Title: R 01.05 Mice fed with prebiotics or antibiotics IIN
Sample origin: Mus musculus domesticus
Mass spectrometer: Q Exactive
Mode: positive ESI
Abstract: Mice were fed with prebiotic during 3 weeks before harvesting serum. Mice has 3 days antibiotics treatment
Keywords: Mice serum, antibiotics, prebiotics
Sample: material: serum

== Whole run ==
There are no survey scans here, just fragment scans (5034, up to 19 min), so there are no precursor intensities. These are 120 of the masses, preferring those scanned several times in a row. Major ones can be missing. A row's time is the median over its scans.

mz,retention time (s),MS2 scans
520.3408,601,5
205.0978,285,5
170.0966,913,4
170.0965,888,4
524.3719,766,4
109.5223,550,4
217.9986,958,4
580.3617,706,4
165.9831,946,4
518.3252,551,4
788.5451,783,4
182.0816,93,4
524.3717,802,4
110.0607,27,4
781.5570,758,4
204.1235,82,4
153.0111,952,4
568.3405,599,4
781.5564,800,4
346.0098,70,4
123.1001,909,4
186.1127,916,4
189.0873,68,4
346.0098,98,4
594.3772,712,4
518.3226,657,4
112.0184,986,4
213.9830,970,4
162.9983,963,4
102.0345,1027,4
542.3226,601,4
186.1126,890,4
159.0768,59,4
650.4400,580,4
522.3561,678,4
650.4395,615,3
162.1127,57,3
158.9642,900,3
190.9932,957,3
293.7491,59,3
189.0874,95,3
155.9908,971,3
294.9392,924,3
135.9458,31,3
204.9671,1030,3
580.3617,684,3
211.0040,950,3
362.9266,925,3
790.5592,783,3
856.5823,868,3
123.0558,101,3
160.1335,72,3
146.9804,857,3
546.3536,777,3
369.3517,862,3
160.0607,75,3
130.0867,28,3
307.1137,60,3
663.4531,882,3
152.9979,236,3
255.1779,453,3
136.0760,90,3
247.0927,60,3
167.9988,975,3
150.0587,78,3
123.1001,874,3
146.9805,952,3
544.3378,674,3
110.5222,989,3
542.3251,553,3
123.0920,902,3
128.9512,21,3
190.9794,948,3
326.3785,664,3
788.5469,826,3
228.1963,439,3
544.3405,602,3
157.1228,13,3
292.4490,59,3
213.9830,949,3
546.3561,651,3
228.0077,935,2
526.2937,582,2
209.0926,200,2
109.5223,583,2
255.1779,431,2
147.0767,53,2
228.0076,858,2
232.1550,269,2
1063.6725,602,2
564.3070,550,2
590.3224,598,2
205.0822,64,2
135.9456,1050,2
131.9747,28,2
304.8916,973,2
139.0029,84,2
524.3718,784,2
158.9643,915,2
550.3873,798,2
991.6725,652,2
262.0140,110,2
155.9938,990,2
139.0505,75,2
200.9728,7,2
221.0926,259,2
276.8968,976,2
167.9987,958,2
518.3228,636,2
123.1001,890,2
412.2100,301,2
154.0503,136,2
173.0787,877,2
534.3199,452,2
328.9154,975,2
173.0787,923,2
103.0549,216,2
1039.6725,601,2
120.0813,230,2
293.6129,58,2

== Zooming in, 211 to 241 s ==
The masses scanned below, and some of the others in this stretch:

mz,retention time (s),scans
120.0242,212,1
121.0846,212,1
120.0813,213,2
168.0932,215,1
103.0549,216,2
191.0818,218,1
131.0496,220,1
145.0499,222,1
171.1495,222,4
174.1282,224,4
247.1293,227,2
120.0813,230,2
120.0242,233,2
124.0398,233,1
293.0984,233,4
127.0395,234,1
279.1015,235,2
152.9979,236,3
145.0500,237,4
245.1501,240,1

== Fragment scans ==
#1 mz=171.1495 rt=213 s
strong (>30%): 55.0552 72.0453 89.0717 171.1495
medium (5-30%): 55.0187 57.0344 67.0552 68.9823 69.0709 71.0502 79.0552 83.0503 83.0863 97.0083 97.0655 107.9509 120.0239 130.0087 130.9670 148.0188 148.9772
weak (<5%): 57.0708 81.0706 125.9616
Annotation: Likely formula C9H18N2O ([M+H]+, ion C9H19N2O+).
Peak assignments:
  55.0187 C3H3O+
  55.0552 C4H7+
  57.0344 C3H5O+
  57.0708 C4H9+
  67.0552 C5H7+
  69.0709 C5H9+
  71.0502 C4H7O+
  72.0453 C3H6NO+ (C6H13N lost)
  79.0552 C6H7+
  81.0706 C6H9+ (C3H10N2O lost)
  83.0503 C5H7O+ (C4H12N2 lost)
  83.0863 C6H11+ (C3H8N2O lost)
  89.0717 C3H9N2O+ (C6H10 lost)
  97.0655 C6H9O+ (C3H10N2 lost)
  171.1495 precursor
Candidates for C9H18N2O [M+H]+, with the chance of each:
  3-Cyclohexyl-1,1-dimethylurea, CN(C)C(=O)NC1CCCCC1: 0.38
  not listed: 0.62

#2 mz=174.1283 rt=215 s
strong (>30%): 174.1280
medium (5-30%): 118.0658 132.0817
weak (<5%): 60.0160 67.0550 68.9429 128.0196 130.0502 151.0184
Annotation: Likely formula C12H15N ([M+H]+, ion C12H16N+).
Peak assignments:
  67.0550 C5H7+
  118.0658 C8H8N+ (C4H8 lost)
  132.0817 C9H10N+ (C3H6 lost)
  174.1280 precursor
Candidates for C12H15N [M+H]+, with the chance of each:
  1-Butyl-1H-indole, CCCCn1ccc2ccccc21: 0.16
  8-methyl-1,2,3,3a,4,8b-hexahydrocyclopenta[b]indole, Cc1cccc2c1C1CCCC1N2: 0.03
  not listed: 0.81

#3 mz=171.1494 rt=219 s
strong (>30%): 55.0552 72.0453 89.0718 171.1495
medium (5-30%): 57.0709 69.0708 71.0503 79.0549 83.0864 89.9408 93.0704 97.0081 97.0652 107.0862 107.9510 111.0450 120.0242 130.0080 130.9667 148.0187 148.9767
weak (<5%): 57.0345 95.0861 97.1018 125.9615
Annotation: Likely formula C9H18N2O ([M+H]+, ion C9H19N2O+).
Peak assignments:
  55.0552 C4H7+
  57.0345 C3H5O+
  57.0709 C4H9+
  69.0708 C5H9+
  71.0503 C4H7O+
  72.0453 C3H6NO+ (C6H13N lost)
  79.0549 C6H7+
  83.0864 C6H11+ (C3H8N2O lost)
  89.0718 C3H9N2O+ (C6H10 lost)
  93.0704 C7H9+
  95.0861 C7H11+ (C2H8N2O lost)
  97.0652 C6H9O+ (C3H10N2 lost)
  97.1018 C7H13+ (C2H6N2O lost)
  107.0862 C8H11+
  171.1495 precursor
Candidates for C9H18N2O [M+H]+, with the chance of each:
  3-Cyclohexyl-1,1-dimethylurea, CN(C)C(=O)NC1CCCCC1: 0.37
  not listed: 0.63

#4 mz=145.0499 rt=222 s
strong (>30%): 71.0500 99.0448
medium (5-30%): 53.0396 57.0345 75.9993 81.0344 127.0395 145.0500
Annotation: Composition C6H9O4+; not identified further.
Peak assignments:
  53.0396 C4H5+ (C2H4O4 lost)
  57.0345 C3H5O+ (C3H4O3 lost)
  71.0500 C4H7O+ (C2H2O3 lost)
  81.0344 C5H5O+ (CH2O2 + H2O lost)
  99.0448 C5H7O2+ (CH2O2 lost)
  127.0395 C6H7O3+ (H2O lost)
  145.0500 precursor

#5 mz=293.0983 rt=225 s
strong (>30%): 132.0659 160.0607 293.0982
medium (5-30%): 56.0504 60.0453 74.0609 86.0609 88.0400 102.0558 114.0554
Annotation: EDTA, C10H16N2O8, [M+H]+, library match (level 2). SMILES O=C(O)CN(CCN(CC(=O)O)CC(=O)O)CC(=O)O. Compound class: Carboxylic acids and derivatives.
Peak assignments:
  56.0504 C3H6N+
  60.0453 C2H6NO+
  74.0609 C3H8NO+
  86.0609 C4H8NO+
  88.0400 C3H6NO2+
  102.0558 C4H8NO2+
  114.0554 C5H8NO2+
  132.0659 C5H10NO3+
  160.0607 C6H10NO4+ (*CCN(CC(=O)O)CC(=O)O)
  293.0982 precursor

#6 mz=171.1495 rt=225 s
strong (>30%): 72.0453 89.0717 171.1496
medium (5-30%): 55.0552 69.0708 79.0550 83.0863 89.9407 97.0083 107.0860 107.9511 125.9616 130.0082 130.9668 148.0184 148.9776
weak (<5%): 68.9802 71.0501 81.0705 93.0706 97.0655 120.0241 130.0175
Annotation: Likely formula C9H18N2O ([M+H]+, ion C9H19N2O+).
Peak assignments:
  55.0552 C4H7+
  69.0708 C5H9+
  71.0501 C4H7O+
  72.0453 C3H6NO+ (C6H13N lost)
  79.0550 C6H7+
  81.0705 C6H9+ (C3H10N2O lost)
  83.0863 C6H11+ (C3H8N2O lost)
  89.0717 C3H9N2O+ (C6H10 lost)
  93.0706 C7H9+
  97.0655 C6H9O+ (C3H10N2 lost)
  107.0860 C8H11+
  171.1496 precursor
Candidates for C9H18N2O [M+H]+, with the chance of each:
  3-Cyclohexyl-1,1-dimethylurea, CN(C)C(=O)NC1CCCCC1: 0.37
  not listed: 0.63

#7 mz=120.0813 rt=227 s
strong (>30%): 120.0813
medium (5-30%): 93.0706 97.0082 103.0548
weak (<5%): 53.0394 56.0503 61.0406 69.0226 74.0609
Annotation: Composition C8H10N+; not identified further.
Peak assignments:
  53.0394 C4H5+ (C4H5N lost)
  56.0503 C3H6N+ (C5H4 lost)
  93.0706 C7H9+ (HCN lost)
  103.0548 C8H7+ (NH3 lost)
  120.0813 precursor

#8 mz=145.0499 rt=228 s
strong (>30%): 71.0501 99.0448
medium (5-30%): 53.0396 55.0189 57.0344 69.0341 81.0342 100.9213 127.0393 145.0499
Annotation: Composition C6H9O4+; not identified further.
Peak assignments:
  53.0396 C4H5+ (C2H4O4 lost)
  55.0189 C3H3O+ (C3H6O3 lost)
  57.0344 C3H5O+ (C3H4O3 lost)
  69.0341 C4H5O+ (C2H4O3 lost)
  71.0501 C4H7O+ (C2H2O3 lost)
  81.0342 C5H5O+ (CH2O2 + H2O lost)
  99.0448 C5H7O2+ (CH2O2 lost)
  127.0393 C6H7O3+ (H2O lost)
  145.0499 precursor

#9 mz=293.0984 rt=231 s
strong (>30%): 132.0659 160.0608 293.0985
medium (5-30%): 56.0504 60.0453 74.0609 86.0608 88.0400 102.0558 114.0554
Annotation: Neutral formula C10H16N2O8 ([M+H]+); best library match EDTA, SMILES O=C(O)CN(CCN(CC(=O)O)CC(=O)O)CC(=O)O. Belongs to Organic acids and derivatives / Carboxylic acids and derivatives.
Peak assignments:
  56.0504 C3H6N+
  60.0453 C2H6NO+
  74.0609 C3H8NO+
  86.0608 C4H8NO+
  88.0400 C3H6NO2+
  102.0558 C4H8NO2+
  114.0554 C5H8NO2+
  132.0659 C5H10NO3+
  160.0608 C6H10NO4+ (*CCN(CC(=O)O)CC(=O)O)
  293.0985 precursor

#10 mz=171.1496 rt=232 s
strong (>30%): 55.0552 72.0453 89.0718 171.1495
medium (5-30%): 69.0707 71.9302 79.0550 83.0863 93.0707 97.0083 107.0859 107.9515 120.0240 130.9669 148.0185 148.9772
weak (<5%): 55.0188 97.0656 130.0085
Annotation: Likely formula C9H18N2O ([M+H]+, ion C9H19N2O+).
Peak assignments:
  55.0188 C3H3O+
  55.0552 C4H7+
  69.0707 C5H9+
  72.0453 C3H6NO+ (C6H13N lost)
  79.0550 C6H7+
  83.0863 C6H11+ (C3H8N2O lost)
  89.0718 C3H9N2O+ (C6H10 lost)
  93.0707 C7H9+
  97.0656 C6H9O+ (C3H10N2 lost)
  107.0859 C8H11+
  171.1495 precursor
Candidates for C9H18N2O [M+H]+, with the chance of each:
  3-Cyclohexyl-1,1-dimethylurea, CN(C)C(=O)NC1CCCCC1: 0.38
  not listed: 0.62

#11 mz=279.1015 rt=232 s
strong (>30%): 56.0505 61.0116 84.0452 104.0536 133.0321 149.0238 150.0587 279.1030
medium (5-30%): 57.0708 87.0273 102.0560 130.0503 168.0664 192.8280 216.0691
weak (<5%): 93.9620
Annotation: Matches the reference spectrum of gamma-Glutamylmethionine. Formula C10H18N2O5S, ion [M+H]+, structure CSCCC(N=C(O)CCC(N)C(=O)O)C(=O)O. A positional isomer or stereoisomer could give the same spectrum. Class: Organic acids and derivatives > Carboxylic acids and derivatives.
Peak assignments:
  56.0505 C3H6N+
  61.0116 C2H5S+
  84.0452 C4H6NO+
  87.0273 C4H7S+
  102.0560 C4H8NO2+ (*CCC(N)C(=O)O)
  104.0536 C4H10NS+
  130.0503 C5H8NO3+
  133.0321 C5H9O2S+ (*C(CCSC)C(=O)O)
  149.0238 C8H5O3+
  150.0587 C5H12NO2S+
  168.0664 C8H10NO3+
  279.1030 precursor

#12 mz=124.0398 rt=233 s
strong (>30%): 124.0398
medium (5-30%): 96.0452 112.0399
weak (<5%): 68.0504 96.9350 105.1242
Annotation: Composition C6H6NO2+; not identified further.
Peak assignments:
  68.0504 C4H6N+ (C2O2 lost)
  96.0452 C5H6NO+ (CO lost)
  124.0398 precursor
Candidates for C6H5NO2 [M+H]+, with the chance of each:
  5-hydroxypyridine-2-carbaldehyde, O=Cc1ccc(O)cn1: 0.07
  3-hydroxypyridine-2-carbaldehyde, O=Cc1ncccc1O: 0.04
  4-oxo-1H-pyridine-2-carbaldehyde, O=Cc1cc(=O)cc[nH]1: 0.04
  [1,3]dioxolo[4,5-b]pyridine, c1cnc2c(c1)OCO2: 0.04
  not listed: 0.81

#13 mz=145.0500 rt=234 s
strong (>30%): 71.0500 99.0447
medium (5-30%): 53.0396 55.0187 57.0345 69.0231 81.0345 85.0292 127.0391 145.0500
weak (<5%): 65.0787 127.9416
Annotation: Composition C6H9O4+; not identified further.
Peak assignments:
  53.0396 C4H5+ (C2H4O4 lost)
  55.0187 C3H3O+ (C3H6O3 lost)
  57.0345 C3H5O+ (C3H4O3 lost)
  71.0500 C4H7O+ (C2H2O3 lost)
  81.0345 C5H5O+ (CH2O2 + H2O lost)
  85.0292 C4H5O2+ (C2H4O2 lost)
  99.0447 C5H7O2+ (CH2O2 lost)
  127.0391 C6H7O3+ (H2O lost)
  145.0500 precursor

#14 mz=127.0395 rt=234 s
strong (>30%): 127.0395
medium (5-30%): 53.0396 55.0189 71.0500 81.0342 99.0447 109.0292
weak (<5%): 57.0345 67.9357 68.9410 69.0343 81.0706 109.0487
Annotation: Composition C6H7O3+; not identified further. Class: Pyrans.
Peak assignments:
  53.0396 C4H5+ (C2H2O3 lost)
  55.0189 C3H3O+ (C3H4O2 lost)
  57.0345 C3H5O+ (C3H2O2 lost)
  69.0343 C4H5O+ (C2H2O2 lost)
  71.0500 C4H7O+ (C2O2 lost)
  81.0342 C5H5O+ (CH2O2 lost)
  99.0447 C5H7O2+ (CO lost)
  109.0292 C6H5O2+ (H2O lost)
  127.0395 precursor

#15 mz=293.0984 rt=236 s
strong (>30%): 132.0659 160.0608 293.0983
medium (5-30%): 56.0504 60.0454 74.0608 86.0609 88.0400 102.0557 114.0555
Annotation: C10H16N2O8, seen as [M+H]+. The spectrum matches EDTA, O=C(O)CN(CCN(CC(=O)O)CC(=O)O)CC(=O)O (MSI level 2). Isomers are not excluded. Compound class: Carboxylic acids and derivatives.
Peak assignments:
  56.0504 C3H6N+
  60.0454 C2H6NO+
  74.0608 C3H8NO+
  86.0609 C4H8NO+
  88.0400 C3H6NO2+
  102.0557 C4H8NO2+
  114.0555 C5H8NO2+
  132.0659 C5H10NO3+
  160.0608 C6H10NO4+ (*CCN(CC(=O)O)CC(=O)O)
  293.0983 precursor

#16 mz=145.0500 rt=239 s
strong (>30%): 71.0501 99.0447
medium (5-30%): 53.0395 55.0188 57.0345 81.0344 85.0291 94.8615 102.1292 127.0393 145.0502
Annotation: Composition C6H9O4+; not identified further.
Peak assignments:
  53.0395 C4H5+ (C2H4O4 lost)
  55.0188 C3H3O+ (C3H6O3 lost)
  57.0345 C3H5O+ (C3H4O3 lost)
  71.0501 C4H7O+ (C2H2O3 lost)
  81.0344 C5H5O+ (CH2O2 + H2O lost)
  85.0291 C4H5O2+ (C2H4O2 lost)
  99.0447 C5H7O2+ (CH2O2 lost)
  127.0393 C6H7O3+ (H2O lost)
  145.0502 precursor

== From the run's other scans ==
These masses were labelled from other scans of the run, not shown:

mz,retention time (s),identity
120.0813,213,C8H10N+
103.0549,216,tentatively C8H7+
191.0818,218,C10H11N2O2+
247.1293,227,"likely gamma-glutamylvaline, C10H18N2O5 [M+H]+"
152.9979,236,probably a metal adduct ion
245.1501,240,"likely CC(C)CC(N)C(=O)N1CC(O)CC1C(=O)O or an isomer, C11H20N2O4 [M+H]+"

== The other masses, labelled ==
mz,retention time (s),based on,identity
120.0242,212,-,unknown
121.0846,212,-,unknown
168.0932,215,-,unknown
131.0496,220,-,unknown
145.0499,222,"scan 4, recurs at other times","C6H9O4+ (perhaps background, or a peak's tail)"
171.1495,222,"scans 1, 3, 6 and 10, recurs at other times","probably C9H18N2O [M+H]+ (perhaps background, or a peak's tail)"
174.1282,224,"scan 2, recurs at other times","probably C12H15N [M+H]+ (perhaps background, or a peak's tail)"
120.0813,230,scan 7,C8H10N+
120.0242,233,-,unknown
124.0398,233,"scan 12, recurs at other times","C6H6NO2+ (perhaps background, or a peak's tail)"
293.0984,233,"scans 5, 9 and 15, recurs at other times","putatively EDTA, C10H16N2O8 [M+H]+, usually a lab contaminant (perhaps background, or a peak's tail)"
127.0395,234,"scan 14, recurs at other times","C6H7O3+ (perhaps background, or a peak's tail)"
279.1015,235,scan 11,"putatively gamma-Glutamylmethionine, C10H18N2O5S [M+H]+"
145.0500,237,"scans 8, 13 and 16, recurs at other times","C6H9O4+ (perhaps background, or a peak's tail)"